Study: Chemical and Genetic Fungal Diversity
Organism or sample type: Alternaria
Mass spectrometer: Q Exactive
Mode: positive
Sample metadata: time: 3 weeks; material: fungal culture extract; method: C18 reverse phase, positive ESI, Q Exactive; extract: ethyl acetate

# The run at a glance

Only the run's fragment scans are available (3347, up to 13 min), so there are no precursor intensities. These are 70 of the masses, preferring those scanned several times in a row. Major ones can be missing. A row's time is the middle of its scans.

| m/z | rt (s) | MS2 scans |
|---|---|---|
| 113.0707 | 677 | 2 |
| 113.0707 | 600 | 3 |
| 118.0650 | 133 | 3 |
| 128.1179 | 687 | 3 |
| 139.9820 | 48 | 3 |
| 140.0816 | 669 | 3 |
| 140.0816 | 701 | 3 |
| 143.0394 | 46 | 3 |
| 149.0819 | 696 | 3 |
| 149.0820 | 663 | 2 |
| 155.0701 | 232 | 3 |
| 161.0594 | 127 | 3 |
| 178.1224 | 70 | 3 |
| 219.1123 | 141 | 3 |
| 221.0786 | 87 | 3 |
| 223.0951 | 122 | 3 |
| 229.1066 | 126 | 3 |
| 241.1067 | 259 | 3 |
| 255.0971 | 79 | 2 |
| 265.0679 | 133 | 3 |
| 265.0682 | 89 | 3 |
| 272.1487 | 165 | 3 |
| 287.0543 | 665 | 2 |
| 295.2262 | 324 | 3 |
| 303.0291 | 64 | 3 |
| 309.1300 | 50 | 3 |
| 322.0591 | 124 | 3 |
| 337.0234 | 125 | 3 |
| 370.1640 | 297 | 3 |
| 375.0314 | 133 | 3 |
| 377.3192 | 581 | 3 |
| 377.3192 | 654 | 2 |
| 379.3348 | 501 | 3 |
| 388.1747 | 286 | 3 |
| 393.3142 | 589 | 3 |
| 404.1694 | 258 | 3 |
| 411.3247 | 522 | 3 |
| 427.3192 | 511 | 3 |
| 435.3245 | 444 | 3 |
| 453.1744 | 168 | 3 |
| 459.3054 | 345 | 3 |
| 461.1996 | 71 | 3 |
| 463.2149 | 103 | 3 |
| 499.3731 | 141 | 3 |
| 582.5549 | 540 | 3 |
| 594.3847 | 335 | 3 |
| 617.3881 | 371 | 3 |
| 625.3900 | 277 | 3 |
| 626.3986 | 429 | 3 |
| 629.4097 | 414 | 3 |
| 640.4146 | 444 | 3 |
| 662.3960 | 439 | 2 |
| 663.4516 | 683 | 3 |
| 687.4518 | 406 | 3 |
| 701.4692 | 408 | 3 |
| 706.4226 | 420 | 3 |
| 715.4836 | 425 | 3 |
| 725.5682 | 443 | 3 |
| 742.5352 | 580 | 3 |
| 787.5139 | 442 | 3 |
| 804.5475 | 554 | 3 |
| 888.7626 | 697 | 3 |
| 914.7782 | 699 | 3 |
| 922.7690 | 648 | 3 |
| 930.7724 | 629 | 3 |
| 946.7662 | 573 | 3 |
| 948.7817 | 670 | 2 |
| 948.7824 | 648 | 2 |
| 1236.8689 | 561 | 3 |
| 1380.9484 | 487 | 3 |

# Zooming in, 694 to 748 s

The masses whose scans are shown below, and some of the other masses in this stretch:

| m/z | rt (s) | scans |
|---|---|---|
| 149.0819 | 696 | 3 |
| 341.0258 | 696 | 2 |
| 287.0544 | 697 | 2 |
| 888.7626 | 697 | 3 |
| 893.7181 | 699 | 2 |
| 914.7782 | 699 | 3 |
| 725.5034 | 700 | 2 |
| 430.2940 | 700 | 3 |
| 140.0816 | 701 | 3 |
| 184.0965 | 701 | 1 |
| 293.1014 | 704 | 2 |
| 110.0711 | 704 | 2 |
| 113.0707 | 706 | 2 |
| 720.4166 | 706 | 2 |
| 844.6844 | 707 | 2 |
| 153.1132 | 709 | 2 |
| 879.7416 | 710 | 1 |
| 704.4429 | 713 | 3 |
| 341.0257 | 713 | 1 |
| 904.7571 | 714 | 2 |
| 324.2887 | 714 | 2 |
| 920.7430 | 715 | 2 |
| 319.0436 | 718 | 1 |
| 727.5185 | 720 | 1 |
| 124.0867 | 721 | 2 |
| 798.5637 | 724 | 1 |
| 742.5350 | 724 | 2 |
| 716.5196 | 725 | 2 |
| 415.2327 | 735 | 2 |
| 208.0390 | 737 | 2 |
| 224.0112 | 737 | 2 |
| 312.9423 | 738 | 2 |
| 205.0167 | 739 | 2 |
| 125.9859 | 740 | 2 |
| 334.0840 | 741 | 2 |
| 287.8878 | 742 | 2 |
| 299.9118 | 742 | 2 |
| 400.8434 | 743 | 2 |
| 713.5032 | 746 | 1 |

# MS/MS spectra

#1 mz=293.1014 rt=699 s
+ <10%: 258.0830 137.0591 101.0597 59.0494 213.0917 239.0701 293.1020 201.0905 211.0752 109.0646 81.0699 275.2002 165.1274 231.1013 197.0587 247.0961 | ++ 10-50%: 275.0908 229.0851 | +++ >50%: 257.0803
Formula C15H16O6, ion [M+H]+. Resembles Altenuene (COc1cc(O)c2c(c1)C1=CC(O)C(O)CC1(C)OC2=O) but not peak for peak; possibly an isomer.
Assigned peaks:
201.0905 = C13H13O2+ (C2H4O4 lost)
211.0752 = C14H11O2+
229.0851 = C14H13O3+ (CH2O2 + H2O lost)
231.1013 = C14H15O3+ (CH2O3 lost)
239.0701 = C15H11O3+ (3 H2O lost)
257.0803 = C15H13O4+ (2 H2O lost)
275.0908 = C15H15O5+ (H2O lost)
293.1020 = C15H17O6+ precursor

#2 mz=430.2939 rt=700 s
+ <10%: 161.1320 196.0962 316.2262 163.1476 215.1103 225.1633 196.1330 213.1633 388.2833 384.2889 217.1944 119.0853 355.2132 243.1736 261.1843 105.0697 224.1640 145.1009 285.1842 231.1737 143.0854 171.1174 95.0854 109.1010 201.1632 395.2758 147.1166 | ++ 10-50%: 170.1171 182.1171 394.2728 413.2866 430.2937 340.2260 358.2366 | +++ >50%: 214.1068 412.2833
C26H39NO4, [M+H]+, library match (level 2). SMILES CCC(C)c1c(O)c(C(=O)C2C3C(C)CC(C)CC3C=CC2C2(C)OC2C)c(O)n1C.
Assigned peaks:
95.0854 = C7H11+
105.0697 = C8H9+
109.1010 = C8H13+
119.0853 = C9H11+
143.0854 = C11H11+
145.1009 = C11H13+
147.1166 = C11H15+
161.1320 = C12H17+
163.1476 = C12H19+
170.1171 = C9H16NO2+ (*c1c(O)c(C(C)CC)n(C)c1O)
171.1174 = C13H15+
182.1171 = C10H16NO2+
196.0962 = C10H14NO3+ (*C(=O)c1c(O)c(C(C)CC)n(C)c1O)
196.1330 = C11H18NO2+
201.1632 = C15H21+
213.1633 = C16H21+
214.1068 = C10H16NO4+
217.1944 = C16H25+
224.1640 = C13H22NO2+
225.1633 = C17H21+
231.1737 = C16H23O+
243.1736 = C17H23O+
261.1843 = C17H25O2+ (*C(=O)C1C2C(C)CC(C)CC2C=CC1C1(C)OC1C)
285.1842 = C19H25O2+
316.2262 = C20H30NO2+
340.2260 = C22H30NO2+ (C4H10O2 lost)
358.2366 = C22H32NO3+ (*C1C=CC2CC(C)CC(C)C2C1C(=O)c1c(O)c(C(C)CC)n(C)c1O)
384.2889 = C25H38NO2+ (CH2O2 lost)
388.2833 = C24H38NO3+ (C2H2O lost)
394.2728 = C26H36NO2+ (2 H2O lost)
412.2833 = C26H38NO3+ (H2O lost)
430.2937 = C26H40NO4+ precursor

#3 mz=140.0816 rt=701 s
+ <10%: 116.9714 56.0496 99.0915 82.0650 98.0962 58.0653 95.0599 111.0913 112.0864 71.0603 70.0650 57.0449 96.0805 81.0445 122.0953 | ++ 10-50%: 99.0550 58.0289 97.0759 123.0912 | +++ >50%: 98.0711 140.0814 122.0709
C6H10N3O+; most likely C6H9N3O as [M+H]+. No structure assigned. (p = 0.85).
Assigned peaks:
56.0496 = C3H6N+ (C3H4N2O lost)
57.0449 = C2H5N2+ (C4H5NO lost)
58.0289 = C2H4NO+ (C4H6N2 lost)
58.0653 = C3H8N+ (C3H2N2O lost)
70.0650 = C4H8N+ (C2H2N2O lost)
71.0603 = C3H7N2+ (C3H3NO lost)
82.0650 = C5H8N+ (CH2N2O lost)
95.0599 = C5H7N2+ (CH3NO lost)
97.0759 = C5H9N2+ (HNCO lost)
98.0711 = C4H8N3+ (C2H2O lost)
99.0550 = C4H7N2O+ (C2H3N lost)
112.0864 = C5H10N3+ (CO lost)
122.0709 = C6H8N3+ (H2O lost)
140.0814 = C6H10N3O+ precursor

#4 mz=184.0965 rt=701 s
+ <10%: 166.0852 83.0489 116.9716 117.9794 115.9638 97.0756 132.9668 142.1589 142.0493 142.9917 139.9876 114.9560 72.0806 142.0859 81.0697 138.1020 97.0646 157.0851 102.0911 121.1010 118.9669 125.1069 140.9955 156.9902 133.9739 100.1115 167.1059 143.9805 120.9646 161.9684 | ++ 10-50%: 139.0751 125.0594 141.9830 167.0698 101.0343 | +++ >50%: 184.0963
Ion formula C9H14NO3+; adduct and structure open. (p = 0.99).
Chance of each structure for C9H13NO3 [M+H]+:
3-Aipta, CC(=O)C1=C(O)C(C(C)C)NC1=O (10%)
other (90%)
Assigned peaks:
72.0806 = C4H10N+
81.0697 = C6H9+
83.0489 = C5H7O+
97.0646 = C6H9O+ (C3H5NO2 lost)
100.1115 = C6H14N+ (C3O3 lost)
102.0911 = C5H12NO+ (C4H2O2 lost)
125.0594 = C7H9O2+ (C2H5NO lost)
139.0751 = C8H11O2+ (CH3NO lost)
142.0493 = C6H8NO3+ (C3H6 lost)
142.0859 = C7H12NO2+ (C2H2O lost)
157.0851 = C8H13O3+ (HCN lost)
166.0852 = C9H12NO2+ (H2O lost)
167.0698 = C9H11O3+ (NH3 lost)
184.0963 = C9H14NO3+ precursor

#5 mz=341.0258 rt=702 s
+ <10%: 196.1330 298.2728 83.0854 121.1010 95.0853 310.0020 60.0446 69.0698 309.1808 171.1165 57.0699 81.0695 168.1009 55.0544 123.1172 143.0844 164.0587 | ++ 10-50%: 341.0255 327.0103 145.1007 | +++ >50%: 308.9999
C15H10NaO8+; most likely C15H10O8 as [M+Na]+. No structure assigned. (p = 0.93).
Chance of each structure for C15H10O8 [M+Na]+:
4-O-Carbomethoxylamellicolic anhydride, COC(=O)c1c(O)c2c3c(c(O)cc(O)c3c1C)C(=O)OC2=O (11%)
Lateropyrone, COC(=O)c1oc(=O)c2c(O)c3c(=O)cc(C)oc3cc2c1O (10%)
other (79%)
Assigned peaks:
327.0103 = C14H8NaO8+ (CH2 lost)
341.0255 = C15H10NaO8+ precursor

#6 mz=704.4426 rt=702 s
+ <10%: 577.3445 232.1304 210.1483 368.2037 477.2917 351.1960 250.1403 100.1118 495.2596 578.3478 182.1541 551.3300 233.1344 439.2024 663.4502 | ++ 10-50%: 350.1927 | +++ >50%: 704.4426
[M+Na]+ of Enniatin A (C36H63N3O9); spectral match. C1(C(C)CC)C(=O)OC(C(C)C)C(=O)N(C)C(C(C)CC)C(=O)OC(C(C)C)C(=O)N(C)C(C(C)CC)C(=O)OC(C(C)C)C(=O)N1C Regioisomers cannot be ruled out by MS2.
Assigned peaks:
100.1118 = C6H14N+
182.1541 = C11H20NO+
210.1483 = C12H20NO2+
232.1304 = C12H19NNaO2+
368.2037 = C17H31NNaO6+
477.2917 = C24H42N2NaO6+
577.3445 = C29H50N2NaO8+
704.4426 = C36H63N3NaO9+ precursor

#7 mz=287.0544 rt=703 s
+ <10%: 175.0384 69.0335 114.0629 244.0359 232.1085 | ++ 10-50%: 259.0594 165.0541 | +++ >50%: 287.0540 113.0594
The ion is best explained as C15H11O6+.
Assigned peaks:
69.0335 = C4H5O+
175.0384 = C10H7O3+
259.0594 = C14H11O5+ (CO lost)
287.0540 = C15H11O6+ precursor

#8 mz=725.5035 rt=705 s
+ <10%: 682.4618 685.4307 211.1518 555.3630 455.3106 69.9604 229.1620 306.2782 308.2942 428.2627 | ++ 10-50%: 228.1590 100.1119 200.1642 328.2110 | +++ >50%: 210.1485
Low-mass fragments fit 100.1119 C6H14N+. Tentative formulas, best first: C38H69N4O9+ 0.26.

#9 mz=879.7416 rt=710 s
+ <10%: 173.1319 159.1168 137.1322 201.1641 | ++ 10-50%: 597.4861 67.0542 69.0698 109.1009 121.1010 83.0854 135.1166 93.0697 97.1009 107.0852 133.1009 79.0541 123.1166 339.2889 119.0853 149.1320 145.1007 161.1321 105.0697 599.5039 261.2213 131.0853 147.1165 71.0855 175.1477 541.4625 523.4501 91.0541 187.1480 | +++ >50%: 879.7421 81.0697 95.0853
C57H99O6+; most likely C57H98O6 as [M+H]+. No structure assigned. (p = 1.00).
Assigned peaks:
67.0542 = C5H7+
69.0698 = C5H9+
71.0855 = C5H11+
79.0541 = C6H7+
81.0697 = C6H9+
83.0854 = C6H11+
91.0541 = C7H7+
93.0697 = C7H9+
95.0853 = C7H11+
97.1009 = C7H13+
105.0697 = C8H9+
107.0852 = C8H11+
109.1009 = C8H13+
119.0853 = C9H11+
121.1010 = C9H13+
123.1166 = C9H15+
131.0853 = C10H11+
133.1009 = C10H13+
135.1166 = C10H15+
137.1322 = C10H17+
145.1007 = C11H13+
147.1165 = C11H15+
149.1320 = C11H17+
159.1168 = C12H15+
161.1321 = C12H17+
173.1319 = C13H17+
175.1477 = C13H19+
187.1480 = C14H19+
201.1641 = C15H21+
261.2213 = C18H29O+
339.2889 = C21H39O3+
523.4501 = C36H59O2+
541.4625 = C36H61O3+
597.4861 = C39H65O4+
599.5039 = C39H67O4+
879.7421 = C57H99O6+ precursor

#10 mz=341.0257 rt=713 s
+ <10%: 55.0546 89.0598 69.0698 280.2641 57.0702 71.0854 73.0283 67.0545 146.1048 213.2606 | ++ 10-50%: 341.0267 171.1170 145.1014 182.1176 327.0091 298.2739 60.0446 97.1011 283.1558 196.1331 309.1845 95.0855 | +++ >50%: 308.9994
C15H10NaO8+; most likely C15H10O8 as [M+Na]+. No structure assigned.

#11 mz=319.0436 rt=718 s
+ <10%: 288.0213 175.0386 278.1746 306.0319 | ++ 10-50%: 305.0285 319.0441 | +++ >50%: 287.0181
Tentatively Lateropyrone, COC(=O)c1oc(=O)c2c(O)c3c(=O)cc(C)oc3cc2c1O or a related isomer (C15H10O8, [M+H]+). (p = 0.67).
Chance of each structure for C15H10O8 [M+H]+:
Lateropyrone, COC(=O)c1oc(=O)c2c(O)c3c(=O)cc(C)oc3cc2c1O (26%)
COC(=O)c1c(C)c2c(=O)cc(O)c3c(O)oc(O)c(c1=O)c32 (15%)
other (59%)
Assigned peaks:
175.0386 = C10H7O3+
305.0285 = C14H9O8+ (CH2 lost)
319.0441 = C15H11O8+ precursor

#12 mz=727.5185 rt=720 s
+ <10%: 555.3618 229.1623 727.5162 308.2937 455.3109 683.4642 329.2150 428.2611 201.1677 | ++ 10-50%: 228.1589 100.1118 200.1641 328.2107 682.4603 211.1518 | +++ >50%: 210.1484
Tentative composition C38H71N4O9+. (p = 0.59).
Assigned peaks:
100.1118 = C6H14N+
200.1641 = C11H22NO2+
210.1484 = C12H20NO2+
228.1589 = C12H22NO3+
308.2937 = C20H38NO+
328.2107 = C17H30NO5+
555.3618 = C29H51N2O8+
682.4603 = C36H64N3O9+ (C2H7N lost)
727.5162 = C38H71N4O9+ precursor

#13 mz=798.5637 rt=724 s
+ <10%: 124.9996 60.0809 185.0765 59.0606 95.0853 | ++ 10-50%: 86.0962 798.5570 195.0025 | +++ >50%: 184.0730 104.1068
Low-mass fragments fit 104.1068 C5H14NO+, 86.0962 C5H12N+.

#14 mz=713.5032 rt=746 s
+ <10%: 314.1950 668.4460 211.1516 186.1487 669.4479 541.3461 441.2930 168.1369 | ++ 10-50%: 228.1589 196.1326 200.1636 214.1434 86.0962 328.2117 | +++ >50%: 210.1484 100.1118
Low-mass fragments fit 100.1118 C6H14N+, 86.0962 C5H12N+. Tentative formulas, best first: C37H69N4O9+ 0.27.

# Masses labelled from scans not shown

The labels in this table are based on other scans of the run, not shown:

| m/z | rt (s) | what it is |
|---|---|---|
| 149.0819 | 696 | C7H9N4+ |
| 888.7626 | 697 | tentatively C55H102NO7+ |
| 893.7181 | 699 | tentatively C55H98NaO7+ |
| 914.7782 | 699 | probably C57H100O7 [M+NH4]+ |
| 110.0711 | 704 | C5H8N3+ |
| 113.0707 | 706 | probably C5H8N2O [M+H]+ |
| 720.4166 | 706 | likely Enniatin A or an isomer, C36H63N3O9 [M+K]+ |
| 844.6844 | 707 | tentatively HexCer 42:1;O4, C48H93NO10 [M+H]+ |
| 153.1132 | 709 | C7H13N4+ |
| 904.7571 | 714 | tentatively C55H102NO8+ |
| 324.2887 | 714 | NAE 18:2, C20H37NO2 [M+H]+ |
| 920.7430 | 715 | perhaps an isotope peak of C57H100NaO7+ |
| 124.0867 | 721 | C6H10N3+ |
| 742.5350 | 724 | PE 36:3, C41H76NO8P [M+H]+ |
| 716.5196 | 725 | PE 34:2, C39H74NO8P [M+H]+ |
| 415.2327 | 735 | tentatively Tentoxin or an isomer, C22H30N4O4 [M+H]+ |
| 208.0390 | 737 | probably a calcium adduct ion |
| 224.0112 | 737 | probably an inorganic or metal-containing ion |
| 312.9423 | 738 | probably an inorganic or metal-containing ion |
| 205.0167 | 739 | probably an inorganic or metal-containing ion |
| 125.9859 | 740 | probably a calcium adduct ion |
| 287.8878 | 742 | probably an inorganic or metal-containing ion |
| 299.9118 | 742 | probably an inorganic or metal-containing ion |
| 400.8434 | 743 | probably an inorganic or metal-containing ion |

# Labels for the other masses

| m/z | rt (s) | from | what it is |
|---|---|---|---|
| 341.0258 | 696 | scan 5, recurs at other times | probably C15H10O8 [M+Na]+ (perhaps background, or a peak's tail) |
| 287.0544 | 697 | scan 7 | C15H11O6+ |
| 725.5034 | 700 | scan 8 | unassigned |
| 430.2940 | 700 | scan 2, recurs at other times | putatively CCC(C)c1c(O)c(C(=O)C2C3C(C)CC(C)CC3C=CC2C2(C)OC2C)c(O)n1C, C26H39NO4 [M+H]+ (perhaps background, or a peak's tail) |
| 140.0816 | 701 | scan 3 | probably C6H9N3O [M+H]+ |
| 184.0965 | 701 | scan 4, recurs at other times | C9H14NO3+ (perhaps background, or a peak's tail) |
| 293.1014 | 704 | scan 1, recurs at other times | tentatively Altenuene or an isomer, C15H16O6 [M+H]+ (perhaps background, or a peak's tail) |
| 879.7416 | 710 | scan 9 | probably C57H98O6 [M+H]+ |
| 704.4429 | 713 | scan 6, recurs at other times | putatively Enniatin A or an isomer, C36H63N3O9 [M+Na]+ (perhaps background, or a peak's tail) |
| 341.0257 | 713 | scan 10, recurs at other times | probably C15H10O8 [M+Na]+ (perhaps background, or a peak's tail) |
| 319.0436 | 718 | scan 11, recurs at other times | tentatively Lateropyrone or an isomer, C15H10O8 [M+H]+ (perhaps background, or a peak's tail) |
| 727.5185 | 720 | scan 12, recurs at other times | tentatively C38H71N4O9+ (perhaps background, or a peak's tail) |
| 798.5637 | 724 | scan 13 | unassigned |
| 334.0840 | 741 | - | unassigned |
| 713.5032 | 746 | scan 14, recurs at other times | unassigned (perhaps background, or a peak's tail) |